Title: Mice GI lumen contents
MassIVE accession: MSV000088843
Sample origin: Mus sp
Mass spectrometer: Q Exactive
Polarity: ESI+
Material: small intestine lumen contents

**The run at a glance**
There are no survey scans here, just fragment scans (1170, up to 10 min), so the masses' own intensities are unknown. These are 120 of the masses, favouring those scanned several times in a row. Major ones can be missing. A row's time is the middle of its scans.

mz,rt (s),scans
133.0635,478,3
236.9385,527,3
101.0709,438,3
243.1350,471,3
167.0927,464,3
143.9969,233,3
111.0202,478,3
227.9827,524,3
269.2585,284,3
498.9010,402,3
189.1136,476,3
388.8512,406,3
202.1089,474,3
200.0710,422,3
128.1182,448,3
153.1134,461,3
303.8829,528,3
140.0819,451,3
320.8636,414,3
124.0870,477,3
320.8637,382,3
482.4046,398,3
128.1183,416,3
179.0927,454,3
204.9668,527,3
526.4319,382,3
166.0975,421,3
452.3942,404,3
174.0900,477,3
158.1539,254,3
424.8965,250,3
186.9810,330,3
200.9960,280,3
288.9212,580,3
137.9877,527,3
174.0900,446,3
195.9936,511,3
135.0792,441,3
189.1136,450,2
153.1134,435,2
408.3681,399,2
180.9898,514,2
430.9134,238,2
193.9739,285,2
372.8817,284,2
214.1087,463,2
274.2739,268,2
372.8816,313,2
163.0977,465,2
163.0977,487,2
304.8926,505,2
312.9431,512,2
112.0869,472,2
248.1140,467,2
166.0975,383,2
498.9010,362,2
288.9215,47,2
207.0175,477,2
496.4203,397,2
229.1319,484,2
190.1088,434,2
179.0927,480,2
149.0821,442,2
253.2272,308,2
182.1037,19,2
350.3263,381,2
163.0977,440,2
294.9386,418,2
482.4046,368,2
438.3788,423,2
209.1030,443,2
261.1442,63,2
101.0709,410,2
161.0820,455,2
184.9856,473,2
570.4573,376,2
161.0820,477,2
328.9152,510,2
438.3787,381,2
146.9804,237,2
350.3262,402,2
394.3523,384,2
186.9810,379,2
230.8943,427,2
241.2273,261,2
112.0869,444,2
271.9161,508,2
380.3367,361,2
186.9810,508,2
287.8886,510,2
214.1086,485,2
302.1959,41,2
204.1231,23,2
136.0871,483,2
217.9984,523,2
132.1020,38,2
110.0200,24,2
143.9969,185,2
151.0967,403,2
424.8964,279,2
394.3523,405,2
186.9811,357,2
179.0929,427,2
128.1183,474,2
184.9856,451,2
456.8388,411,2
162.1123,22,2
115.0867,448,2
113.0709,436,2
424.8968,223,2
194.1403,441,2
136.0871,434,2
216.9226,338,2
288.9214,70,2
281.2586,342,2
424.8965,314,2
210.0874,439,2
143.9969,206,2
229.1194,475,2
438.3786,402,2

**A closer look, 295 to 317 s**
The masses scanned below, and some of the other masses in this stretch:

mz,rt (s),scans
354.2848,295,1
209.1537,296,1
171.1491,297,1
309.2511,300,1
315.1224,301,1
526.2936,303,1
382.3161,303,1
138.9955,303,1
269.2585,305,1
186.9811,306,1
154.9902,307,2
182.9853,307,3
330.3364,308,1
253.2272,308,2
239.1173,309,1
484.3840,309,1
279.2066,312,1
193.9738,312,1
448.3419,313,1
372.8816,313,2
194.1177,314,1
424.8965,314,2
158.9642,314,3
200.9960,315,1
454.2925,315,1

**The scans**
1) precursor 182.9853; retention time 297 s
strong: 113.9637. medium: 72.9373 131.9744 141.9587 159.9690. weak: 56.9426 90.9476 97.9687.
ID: Reads as inorganic or metal-containing ion. Estimated probability 0.80.

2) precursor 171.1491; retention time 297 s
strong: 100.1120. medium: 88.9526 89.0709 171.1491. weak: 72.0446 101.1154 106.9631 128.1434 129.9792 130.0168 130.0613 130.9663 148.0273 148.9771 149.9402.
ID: Ion C9H19N2O+, likely [M+H]+ of C9H18N2O; structure open. A better scan would help confirm this. Estimated probability 0.84.
Candidates for C9H18N2O [M+H]+, with the chance of each:
  3-Cyclohexyl-1,1-dimethylurea, CN(C)C(=O)NC1CCCCC1, p=0.29
  1-Cyclohexyl-3-ethylurea, CCNC(=O)NC1CCCCC1, p=0.04
  something else, p=0.67

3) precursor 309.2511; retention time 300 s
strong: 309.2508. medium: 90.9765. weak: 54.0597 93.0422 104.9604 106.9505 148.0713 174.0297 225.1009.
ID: Best ion formula, uncertain: C16H34N2NaO2+. This ion alone may not settle the call.

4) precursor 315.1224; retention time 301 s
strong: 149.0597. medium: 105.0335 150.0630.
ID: Assigned product ions: 149.0597 C9H9O2+, 105.0335 C7H5O+. Likely Diethylene glycol dibenzoate, O=C(OCCOCCOC(=O)c1ccccc1)c1ccccc1 (C18H18O5, [M+H]+). Estimated probability 0.84.
Candidates for C18H18O5 [M+H]+, with the chance of each:
  Diethylene glycol dibenzoate, O=C(OCCOCCOC(=O)c1ccccc1)c1ccccc1, p=0.84
  something else, p=0.16

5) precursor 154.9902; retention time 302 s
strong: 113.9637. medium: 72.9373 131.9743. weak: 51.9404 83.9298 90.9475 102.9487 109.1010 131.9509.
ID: Reads as inorganic or metal-containing ion. Estimated probability 0.80.

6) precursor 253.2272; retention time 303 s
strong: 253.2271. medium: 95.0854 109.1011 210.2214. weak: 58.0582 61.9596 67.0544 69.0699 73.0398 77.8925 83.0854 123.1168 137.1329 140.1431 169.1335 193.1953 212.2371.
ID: Losses from the precursor: HNCO to 210.2214. Assigned product ions: 109.1011 C8H13+, 95.0854 C7H11+. Best ion formula, uncertain: C15H29N2O+. Estimated probability 0.65.

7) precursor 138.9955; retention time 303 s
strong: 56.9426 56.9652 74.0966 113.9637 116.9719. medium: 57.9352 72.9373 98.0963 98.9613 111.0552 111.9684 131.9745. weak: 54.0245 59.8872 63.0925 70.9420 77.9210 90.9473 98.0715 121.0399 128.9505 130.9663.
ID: Reads as inorganic or metal-containing ion. Estimated probability 0.80.

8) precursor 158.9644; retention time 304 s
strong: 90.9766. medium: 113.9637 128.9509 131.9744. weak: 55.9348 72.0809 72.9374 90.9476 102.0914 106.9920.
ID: Reads as salt cluster ion. Estimated probability 0.80.

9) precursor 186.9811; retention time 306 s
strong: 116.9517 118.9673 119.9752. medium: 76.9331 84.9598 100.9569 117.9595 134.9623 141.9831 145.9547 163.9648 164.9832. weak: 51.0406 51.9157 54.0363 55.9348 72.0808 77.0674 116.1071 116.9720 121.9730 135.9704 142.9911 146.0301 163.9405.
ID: Reads as inorganic or metal-containing ion. Estimated probability 0.80.

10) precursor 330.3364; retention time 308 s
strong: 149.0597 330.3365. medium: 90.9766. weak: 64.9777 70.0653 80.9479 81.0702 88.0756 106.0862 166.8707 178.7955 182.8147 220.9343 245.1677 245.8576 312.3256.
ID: The ion is C20H44NO2+. A better scan would help confirm this.

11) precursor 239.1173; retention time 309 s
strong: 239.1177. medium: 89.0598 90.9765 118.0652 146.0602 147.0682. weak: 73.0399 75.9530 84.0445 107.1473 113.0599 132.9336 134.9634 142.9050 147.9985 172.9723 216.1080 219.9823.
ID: Best ion formula, uncertain: C15H15N2O+. Possibly formed in the source.

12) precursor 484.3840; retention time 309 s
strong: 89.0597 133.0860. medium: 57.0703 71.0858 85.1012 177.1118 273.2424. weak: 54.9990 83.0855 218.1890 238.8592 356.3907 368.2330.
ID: Assigned product ions: 177.1118 C8H17O4+, 133.0860 C6H13O3+, 89.0597 C4H9O2+, 85.1012 C6H13+, 71.0858 C5H11+, 57.0703 C4H9+. Tentatively CCCCCCCCCCOCCOCCOCCOCCOCCOCCOCCO or a related isomer (C24H50O8, [M+NH4]+). Estimated probability 0.65. Likely class: Organooxygen compounds.

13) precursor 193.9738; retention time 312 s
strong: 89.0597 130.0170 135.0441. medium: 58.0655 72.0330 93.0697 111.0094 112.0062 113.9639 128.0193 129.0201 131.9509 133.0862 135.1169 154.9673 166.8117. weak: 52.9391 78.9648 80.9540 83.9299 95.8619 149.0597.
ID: No confident formula. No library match.

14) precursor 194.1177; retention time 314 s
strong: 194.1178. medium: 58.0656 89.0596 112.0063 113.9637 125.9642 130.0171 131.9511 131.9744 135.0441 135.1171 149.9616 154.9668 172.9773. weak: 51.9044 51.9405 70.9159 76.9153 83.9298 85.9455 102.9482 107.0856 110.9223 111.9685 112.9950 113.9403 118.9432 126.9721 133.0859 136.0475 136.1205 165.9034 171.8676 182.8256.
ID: Losses from the precursor: C3H9N to 135.0441. The ion is C11H16NO2+. A better scan would help confirm this.

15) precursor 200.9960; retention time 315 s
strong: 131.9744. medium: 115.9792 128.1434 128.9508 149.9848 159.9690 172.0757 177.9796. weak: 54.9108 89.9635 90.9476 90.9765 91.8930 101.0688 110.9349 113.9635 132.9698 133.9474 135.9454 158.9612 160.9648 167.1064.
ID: Reads as inorganic or metal-containing ion. Estimated probability 0.80.

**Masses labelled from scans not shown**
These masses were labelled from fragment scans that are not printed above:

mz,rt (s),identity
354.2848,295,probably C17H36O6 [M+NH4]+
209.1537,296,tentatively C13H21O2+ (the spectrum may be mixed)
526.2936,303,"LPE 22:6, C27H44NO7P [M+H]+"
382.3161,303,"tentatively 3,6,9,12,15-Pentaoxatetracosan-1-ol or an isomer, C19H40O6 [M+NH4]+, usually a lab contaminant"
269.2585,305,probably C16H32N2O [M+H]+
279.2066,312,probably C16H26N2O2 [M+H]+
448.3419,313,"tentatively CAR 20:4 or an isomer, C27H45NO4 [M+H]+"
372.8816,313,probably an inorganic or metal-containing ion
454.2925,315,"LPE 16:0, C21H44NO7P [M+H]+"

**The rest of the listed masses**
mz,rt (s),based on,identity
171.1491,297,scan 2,probably C9H18N2O [M+H]+
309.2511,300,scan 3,tentatively C16H34N2NaO2+
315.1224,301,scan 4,"likely Diethylene glycol dibenzoate, C18H18O5 [M+H]+, usually a lab contaminant"
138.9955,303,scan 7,probably an inorganic or metal-containing ion
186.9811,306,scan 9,probably an inorganic or metal-containing ion
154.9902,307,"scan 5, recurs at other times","probably an inorganic or metal-containing ion (perhaps background, or a peak's tail)"
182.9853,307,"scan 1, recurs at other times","probably an inorganic or metal-containing ion (perhaps background, or a peak's tail)"
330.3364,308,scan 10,probably C20H44NO2+
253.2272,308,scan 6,tentatively C15H29N2O+
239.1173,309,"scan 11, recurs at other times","tentatively C15H15N2O+ (perhaps background, or a peak's tail)"
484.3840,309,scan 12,"tentatively CCCCCCCCCCOCCOCCOCCOCCOCCOCCOCCO or an isomer, C24H50O8 [M+NH4]+, usually a lab contaminant"
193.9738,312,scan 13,unlabelled
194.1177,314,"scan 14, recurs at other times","probably C11H16NO2+ (perhaps background, or a peak's tail)"
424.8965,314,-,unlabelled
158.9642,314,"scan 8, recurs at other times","probably a salt cluster ion (perhaps background, or a peak's tail)"
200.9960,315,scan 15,probably an inorganic or metal-containing ion